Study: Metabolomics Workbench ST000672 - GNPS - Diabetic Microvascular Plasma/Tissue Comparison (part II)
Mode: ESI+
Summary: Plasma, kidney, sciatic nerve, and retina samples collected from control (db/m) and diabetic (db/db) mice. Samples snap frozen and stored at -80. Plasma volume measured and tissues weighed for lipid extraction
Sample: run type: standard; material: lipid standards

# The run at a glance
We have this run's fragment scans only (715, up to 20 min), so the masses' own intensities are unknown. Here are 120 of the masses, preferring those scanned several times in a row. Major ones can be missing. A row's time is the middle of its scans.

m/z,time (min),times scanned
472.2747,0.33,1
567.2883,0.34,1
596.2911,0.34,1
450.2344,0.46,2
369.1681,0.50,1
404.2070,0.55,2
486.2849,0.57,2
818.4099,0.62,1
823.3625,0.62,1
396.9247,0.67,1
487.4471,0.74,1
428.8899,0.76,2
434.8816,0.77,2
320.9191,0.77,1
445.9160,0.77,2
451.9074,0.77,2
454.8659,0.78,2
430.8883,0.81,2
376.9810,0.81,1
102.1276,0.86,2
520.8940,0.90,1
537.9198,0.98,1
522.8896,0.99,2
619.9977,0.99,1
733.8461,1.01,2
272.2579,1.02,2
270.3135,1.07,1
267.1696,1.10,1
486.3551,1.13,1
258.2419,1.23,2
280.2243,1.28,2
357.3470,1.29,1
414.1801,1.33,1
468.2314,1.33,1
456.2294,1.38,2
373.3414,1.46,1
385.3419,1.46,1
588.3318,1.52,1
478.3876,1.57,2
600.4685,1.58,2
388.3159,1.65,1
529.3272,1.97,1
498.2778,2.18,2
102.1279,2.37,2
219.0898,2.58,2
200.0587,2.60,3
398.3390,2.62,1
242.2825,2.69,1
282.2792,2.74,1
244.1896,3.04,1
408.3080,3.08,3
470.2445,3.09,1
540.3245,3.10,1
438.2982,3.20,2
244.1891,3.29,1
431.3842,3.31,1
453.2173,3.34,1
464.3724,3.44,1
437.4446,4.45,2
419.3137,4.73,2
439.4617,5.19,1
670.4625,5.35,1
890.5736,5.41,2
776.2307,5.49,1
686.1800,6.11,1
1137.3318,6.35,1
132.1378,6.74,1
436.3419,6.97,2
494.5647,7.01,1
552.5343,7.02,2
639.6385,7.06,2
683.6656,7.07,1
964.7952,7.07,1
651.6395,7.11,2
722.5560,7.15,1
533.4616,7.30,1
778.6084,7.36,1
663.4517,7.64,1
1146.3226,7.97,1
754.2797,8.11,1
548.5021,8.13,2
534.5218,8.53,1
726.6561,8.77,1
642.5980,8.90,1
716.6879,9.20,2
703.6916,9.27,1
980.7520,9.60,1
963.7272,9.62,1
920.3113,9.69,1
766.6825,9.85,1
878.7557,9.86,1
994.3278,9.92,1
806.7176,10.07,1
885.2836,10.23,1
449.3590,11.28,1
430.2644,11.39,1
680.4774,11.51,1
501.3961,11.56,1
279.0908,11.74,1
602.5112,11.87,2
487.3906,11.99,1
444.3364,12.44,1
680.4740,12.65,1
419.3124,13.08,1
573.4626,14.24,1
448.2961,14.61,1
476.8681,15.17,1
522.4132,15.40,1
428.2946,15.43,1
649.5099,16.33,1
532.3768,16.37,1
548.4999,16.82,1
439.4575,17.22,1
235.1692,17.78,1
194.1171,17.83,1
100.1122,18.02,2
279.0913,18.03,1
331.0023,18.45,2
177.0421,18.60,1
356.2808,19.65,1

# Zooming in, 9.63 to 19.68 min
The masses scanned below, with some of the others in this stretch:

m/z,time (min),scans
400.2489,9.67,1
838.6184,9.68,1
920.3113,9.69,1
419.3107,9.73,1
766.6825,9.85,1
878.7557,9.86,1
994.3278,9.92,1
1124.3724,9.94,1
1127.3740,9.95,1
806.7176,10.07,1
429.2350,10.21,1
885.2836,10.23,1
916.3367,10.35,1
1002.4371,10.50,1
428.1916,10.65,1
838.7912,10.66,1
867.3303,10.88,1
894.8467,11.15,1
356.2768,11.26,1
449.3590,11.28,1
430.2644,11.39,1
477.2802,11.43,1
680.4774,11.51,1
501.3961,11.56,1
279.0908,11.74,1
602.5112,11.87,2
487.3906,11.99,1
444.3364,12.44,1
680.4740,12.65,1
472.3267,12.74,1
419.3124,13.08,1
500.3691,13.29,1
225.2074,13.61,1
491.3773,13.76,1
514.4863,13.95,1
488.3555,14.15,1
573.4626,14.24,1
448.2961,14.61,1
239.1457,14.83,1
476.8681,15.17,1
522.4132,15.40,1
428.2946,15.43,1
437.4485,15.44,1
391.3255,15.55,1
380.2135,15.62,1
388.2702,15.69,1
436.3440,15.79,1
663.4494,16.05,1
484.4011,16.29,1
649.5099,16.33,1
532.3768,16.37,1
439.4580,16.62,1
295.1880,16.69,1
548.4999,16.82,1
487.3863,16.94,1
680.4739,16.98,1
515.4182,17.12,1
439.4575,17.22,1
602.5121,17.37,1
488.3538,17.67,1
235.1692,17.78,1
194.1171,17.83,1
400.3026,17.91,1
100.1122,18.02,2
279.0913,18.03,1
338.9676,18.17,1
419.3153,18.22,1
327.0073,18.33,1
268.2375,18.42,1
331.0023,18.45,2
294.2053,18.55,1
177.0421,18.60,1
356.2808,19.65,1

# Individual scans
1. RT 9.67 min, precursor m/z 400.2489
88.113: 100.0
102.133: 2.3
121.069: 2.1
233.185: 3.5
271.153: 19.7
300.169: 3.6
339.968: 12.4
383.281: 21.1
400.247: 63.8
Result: Fragments with one fitting formula: 88.113 C5H14N+. Candidate ion formulas, none certain: C21H38NO4S+ 0.17. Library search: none.

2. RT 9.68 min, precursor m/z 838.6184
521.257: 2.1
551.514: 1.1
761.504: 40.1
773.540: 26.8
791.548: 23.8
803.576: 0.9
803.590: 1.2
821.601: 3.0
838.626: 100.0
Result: Best ion formula, uncertain: C46H89KNO9+. This ion alone may not settle the call.

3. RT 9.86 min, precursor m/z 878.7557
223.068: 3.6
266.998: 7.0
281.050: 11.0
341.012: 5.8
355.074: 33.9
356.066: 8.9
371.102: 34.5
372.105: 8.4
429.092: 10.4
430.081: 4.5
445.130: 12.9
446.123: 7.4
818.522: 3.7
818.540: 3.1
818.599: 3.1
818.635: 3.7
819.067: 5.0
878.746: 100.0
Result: Reads as siloxane background ion.

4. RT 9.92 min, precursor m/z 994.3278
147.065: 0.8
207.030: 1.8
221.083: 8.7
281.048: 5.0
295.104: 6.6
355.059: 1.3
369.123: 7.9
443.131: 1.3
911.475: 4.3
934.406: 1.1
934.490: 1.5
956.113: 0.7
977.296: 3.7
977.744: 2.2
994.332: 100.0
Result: Reads as siloxane background ion.

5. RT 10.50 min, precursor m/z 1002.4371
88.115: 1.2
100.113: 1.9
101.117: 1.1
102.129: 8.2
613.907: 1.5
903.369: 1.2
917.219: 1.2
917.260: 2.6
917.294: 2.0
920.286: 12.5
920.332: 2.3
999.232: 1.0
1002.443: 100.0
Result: Fragments with one fitting formula: 102.129 C6H16N+, 100.113 C6H14N+. No confident formula. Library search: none.

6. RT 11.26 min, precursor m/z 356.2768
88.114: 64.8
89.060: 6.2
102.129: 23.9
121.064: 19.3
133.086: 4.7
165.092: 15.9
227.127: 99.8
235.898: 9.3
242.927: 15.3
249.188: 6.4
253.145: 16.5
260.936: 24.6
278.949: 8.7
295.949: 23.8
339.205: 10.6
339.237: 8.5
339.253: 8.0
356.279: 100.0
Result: Composition C20H38NO4+; not identified further.
Peak formulas, by exact mass: m/z 121.064 C8H9O+ | m/z 165.092 C10H13O2+ | m/z 227.127 C12H19O4+ loss of C8H19N | m/z 339.253 C20H35O4+ loss of NH3 | m/z 356.279 C20H38NO4+ precursor

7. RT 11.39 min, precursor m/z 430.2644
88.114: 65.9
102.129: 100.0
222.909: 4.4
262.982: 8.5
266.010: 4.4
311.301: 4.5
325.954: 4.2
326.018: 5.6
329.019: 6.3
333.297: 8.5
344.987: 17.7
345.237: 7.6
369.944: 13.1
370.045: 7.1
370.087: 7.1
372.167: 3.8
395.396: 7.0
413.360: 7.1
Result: Fragments with one fitting formula: 102.129 C6H16N+, 88.114 C5H14N+. No confident formula. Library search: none.

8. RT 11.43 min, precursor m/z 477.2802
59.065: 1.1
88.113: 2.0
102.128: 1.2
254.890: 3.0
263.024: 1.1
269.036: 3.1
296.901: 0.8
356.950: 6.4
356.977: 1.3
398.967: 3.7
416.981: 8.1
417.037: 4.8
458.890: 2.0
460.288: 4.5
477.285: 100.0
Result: Fragments with one fitting formula: 102.128 C6H16N+, 88.113 C5H14N+. No confident formula. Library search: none.

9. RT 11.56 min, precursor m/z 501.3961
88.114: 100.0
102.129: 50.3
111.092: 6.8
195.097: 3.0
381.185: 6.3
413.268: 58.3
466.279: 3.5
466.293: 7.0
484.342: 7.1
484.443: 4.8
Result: Fragments with one fitting formula: 102.129 C6H16N+, 88.114 C5H14N+. No confident formula. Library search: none.

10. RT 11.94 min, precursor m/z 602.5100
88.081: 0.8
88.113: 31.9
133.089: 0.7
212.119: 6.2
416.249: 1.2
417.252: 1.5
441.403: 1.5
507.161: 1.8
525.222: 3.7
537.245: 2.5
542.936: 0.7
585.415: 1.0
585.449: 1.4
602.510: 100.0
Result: Fragments with one fitting formula: 88.113 C5H14N+. Candidate ion formulas, none certain: C38H68NO4+ 0.26. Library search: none.

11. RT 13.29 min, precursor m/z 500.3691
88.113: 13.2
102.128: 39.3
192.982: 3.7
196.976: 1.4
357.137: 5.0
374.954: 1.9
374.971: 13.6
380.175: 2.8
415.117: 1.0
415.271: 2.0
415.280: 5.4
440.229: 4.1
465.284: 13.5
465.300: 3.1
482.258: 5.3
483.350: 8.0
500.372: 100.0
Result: Fragments with one fitting formula: 102.128 C6H16N+, 88.113 C5H14N+. No confident formula. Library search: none.

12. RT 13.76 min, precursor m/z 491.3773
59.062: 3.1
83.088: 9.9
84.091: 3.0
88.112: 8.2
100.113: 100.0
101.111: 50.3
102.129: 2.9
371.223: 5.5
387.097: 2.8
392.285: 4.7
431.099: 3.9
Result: Fragments with one fitting formula: 100.113 C6H14N+, 88.112 C5H14N+. No confident formula. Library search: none.

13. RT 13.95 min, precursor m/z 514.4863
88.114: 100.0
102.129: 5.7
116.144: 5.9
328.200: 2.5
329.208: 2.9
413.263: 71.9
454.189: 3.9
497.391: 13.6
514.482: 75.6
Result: Fragments with one fitting formula: 116.144 C7H18N+, 102.129 C6H16N+, 88.114 C5H14N+. No confident formula. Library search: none.

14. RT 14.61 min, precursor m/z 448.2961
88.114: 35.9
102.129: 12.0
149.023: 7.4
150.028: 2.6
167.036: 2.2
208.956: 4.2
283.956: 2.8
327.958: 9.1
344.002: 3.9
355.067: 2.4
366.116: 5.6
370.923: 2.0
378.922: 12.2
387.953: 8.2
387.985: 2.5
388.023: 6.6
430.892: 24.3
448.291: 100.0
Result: Fragments with one fitting formula: 102.129 C6H16N+, 88.114 C5H14N+. No confident formula. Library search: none.

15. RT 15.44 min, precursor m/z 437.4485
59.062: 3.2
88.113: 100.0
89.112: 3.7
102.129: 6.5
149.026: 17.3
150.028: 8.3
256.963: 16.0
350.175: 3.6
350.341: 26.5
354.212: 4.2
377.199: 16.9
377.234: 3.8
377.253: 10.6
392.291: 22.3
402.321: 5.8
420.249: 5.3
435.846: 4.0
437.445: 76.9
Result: Fragments with one fitting formula: 102.129 C6H16N+, 88.113 C5H14N+. Candidate ion formulas, none certain: C28H57N2O+ 0.15. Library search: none.

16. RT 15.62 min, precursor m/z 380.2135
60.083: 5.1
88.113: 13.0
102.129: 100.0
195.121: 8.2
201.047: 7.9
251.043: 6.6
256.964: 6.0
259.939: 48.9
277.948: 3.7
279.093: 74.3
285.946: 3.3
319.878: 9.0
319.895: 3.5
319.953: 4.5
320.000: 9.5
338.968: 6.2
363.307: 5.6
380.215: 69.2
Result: Fragments with one fitting formula: 102.129 C6H16N+, 88.113 C5H14N+. No confident formula. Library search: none.

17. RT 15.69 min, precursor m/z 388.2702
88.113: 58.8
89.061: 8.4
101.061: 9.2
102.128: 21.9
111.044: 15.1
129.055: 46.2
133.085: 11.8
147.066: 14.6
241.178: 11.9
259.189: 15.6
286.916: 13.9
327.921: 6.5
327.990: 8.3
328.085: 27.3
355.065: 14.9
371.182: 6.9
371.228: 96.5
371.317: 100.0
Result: Fragments with one fitting formula: 102.128 C6H16N+, 101.061 C5H9O2+, 89.061 C4H9O2+, 88.113 C5H14N+. No confident formula. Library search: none.

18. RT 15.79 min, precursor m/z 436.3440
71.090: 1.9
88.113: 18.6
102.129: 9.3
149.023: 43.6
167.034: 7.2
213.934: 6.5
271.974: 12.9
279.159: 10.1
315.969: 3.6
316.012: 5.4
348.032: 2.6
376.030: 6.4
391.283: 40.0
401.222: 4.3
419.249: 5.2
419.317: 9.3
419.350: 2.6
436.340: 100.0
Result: Losses from the precursor: NH3 to 419.317. Fragments with one fitting formula: 102.129 C6H16N+, 88.113 C5H14N+. No confident formula. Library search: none.

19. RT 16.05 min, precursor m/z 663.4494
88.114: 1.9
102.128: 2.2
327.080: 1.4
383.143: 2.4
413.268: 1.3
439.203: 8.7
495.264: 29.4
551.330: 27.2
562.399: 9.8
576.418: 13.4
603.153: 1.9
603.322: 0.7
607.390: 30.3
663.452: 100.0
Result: Best ion formula, uncertain: C42H64O4P+. This ion alone may not settle the call.
Peak formulas, by exact mass: m/z 383.143 C22H24O4P+ | m/z 439.203 C26H32O4P+ | m/z 495.264 C30H40O4P+ loss of C12H24 | m/z 551.330 C34H48O4P+ loss of C8H16 | m/z 607.390 C38H56O4P+ loss of C4H8 | m/z 663.452 C42H64O4P+ precursor

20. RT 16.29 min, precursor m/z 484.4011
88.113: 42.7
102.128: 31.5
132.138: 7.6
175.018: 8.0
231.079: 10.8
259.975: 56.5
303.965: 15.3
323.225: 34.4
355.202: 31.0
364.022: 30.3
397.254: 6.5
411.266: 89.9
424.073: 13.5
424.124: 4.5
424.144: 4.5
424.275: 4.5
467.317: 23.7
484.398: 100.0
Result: Fragments with one fitting formula: 132.138 C7H18NO+, 102.128 C6H16N+, 88.113 C5H14N+. No confident formula. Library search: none.

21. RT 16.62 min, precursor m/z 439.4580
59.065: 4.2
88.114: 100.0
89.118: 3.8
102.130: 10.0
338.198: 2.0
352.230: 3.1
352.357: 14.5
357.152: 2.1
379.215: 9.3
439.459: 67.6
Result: Fragments with one fitting formula: 88.114 C5H14N+. Candidate ion formulas, none certain: C28H59N2O+ 0.10. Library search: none.

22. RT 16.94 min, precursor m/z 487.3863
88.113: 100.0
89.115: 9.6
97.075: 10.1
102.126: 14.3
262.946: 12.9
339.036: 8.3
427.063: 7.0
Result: Fragments with one fitting formula: 88.113 C5H14N+. Candidate ion formulas, none certain: C30H51N2O3+ 0.11. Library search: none.

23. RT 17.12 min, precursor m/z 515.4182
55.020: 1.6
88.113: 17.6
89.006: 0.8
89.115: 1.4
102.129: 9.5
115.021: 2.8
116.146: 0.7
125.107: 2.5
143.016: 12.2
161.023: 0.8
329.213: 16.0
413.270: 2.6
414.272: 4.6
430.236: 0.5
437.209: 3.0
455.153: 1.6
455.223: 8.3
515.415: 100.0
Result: Fragments with one fitting formula: 102.129 C6H16N+, 88.113 C5H14N+. No confident formula. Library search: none.

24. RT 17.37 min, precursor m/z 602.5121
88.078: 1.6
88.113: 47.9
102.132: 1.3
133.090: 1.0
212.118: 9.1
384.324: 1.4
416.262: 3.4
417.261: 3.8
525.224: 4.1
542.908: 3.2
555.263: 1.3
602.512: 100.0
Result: Fragments with one fitting formula: 88.113 C5H14N+. Candidate ion formulas, none certain: C38H68NO4+ 0.23. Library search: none.

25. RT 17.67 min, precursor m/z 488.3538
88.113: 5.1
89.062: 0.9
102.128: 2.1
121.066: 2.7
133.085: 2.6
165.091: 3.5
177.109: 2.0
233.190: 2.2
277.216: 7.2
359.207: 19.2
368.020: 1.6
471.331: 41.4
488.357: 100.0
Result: Losses from the precursor: NH3 to 471.331. Fragments with one fitting formula: 102.128 C6H16N+, 88.113 C5H14N+. No confident formula. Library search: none.

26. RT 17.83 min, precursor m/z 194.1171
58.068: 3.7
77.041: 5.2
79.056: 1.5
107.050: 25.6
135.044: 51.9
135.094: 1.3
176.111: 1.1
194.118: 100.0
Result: Composition C11H16NO2+; not identified further.
Peak formulas, by exact mass: m/z 107.050 C7H7O+ loss of C4H9NO | m/z 135.044 C8H7O2+ loss of C3H9N | m/z 194.118 C11H16NO2+ precursor

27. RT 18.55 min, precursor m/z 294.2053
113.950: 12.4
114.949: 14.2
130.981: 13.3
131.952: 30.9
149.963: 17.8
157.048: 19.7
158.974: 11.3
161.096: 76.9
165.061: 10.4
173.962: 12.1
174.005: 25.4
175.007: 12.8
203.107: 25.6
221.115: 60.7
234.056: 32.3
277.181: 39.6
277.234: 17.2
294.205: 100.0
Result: Composition C17H28NO3+; not identified further.

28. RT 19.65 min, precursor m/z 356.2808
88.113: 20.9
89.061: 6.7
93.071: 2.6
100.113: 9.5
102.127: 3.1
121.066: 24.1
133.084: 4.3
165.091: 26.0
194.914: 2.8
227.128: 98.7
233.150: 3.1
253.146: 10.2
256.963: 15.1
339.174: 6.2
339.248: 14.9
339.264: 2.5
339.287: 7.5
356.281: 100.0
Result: Composition C20H38NO4+; not identified further.
Peak formulas, by exact mass: m/z 121.066 C8H9O+ | m/z 165.091 C10H13O2+ | m/z 227.128 C12H19O4+ loss of C8H19N | m/z 356.281 C20H38NO4+ precursor

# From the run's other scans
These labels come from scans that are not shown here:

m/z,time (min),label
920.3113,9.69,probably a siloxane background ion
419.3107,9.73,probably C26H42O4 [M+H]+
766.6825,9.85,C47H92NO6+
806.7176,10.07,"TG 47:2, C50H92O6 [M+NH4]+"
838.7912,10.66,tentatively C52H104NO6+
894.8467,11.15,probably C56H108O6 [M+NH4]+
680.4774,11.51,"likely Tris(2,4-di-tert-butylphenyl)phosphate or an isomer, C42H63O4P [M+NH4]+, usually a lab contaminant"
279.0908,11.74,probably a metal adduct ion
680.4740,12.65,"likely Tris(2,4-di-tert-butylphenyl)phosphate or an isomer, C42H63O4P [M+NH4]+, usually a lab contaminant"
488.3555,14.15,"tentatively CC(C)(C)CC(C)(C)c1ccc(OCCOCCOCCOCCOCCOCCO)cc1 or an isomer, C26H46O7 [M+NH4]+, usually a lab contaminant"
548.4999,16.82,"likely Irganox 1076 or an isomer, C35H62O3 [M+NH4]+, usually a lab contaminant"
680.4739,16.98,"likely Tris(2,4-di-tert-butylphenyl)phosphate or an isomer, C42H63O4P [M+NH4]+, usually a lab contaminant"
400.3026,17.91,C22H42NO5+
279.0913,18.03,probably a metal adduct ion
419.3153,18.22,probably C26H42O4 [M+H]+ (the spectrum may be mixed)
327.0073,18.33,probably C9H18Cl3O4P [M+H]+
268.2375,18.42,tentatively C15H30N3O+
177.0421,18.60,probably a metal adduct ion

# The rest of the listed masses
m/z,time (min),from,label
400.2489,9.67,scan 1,not assigned
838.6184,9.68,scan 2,tentatively C46H89KNO9+
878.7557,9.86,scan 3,probably a siloxane background ion
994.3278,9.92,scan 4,probably a siloxane background ion
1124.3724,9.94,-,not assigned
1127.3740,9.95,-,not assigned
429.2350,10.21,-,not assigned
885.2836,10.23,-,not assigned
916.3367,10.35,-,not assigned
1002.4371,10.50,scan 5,not assigned
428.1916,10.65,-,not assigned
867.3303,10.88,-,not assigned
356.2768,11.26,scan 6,C20H38NO4+
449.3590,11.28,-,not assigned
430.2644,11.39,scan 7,not assigned
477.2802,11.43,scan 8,not assigned
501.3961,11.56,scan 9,not assigned
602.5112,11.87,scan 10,not assigned
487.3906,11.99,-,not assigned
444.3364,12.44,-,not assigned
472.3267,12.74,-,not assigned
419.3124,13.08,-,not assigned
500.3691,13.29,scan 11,not assigned
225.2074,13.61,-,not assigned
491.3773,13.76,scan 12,not assigned
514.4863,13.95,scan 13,not assigned
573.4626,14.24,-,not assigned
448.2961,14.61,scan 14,not assigned
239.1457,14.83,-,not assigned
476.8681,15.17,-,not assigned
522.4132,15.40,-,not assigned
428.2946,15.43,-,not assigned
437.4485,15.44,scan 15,not assigned
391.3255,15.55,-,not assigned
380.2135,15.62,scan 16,not assigned
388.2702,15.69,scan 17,not assigned
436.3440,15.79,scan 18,not assigned
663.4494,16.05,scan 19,tentatively C42H64O4P+
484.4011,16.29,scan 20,not assigned
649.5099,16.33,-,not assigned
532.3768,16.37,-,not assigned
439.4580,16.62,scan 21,not assigned
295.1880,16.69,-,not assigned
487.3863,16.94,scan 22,not assigned
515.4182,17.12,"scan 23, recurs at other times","not assigned (perhaps background, or a peak's tail)"
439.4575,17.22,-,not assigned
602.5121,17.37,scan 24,not assigned
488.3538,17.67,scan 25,not assigned
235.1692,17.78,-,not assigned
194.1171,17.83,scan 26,C11H16NO2+
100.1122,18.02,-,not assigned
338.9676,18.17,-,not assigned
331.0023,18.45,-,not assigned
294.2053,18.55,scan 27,probably C17H28NO3+
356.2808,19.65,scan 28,C20H38NO4+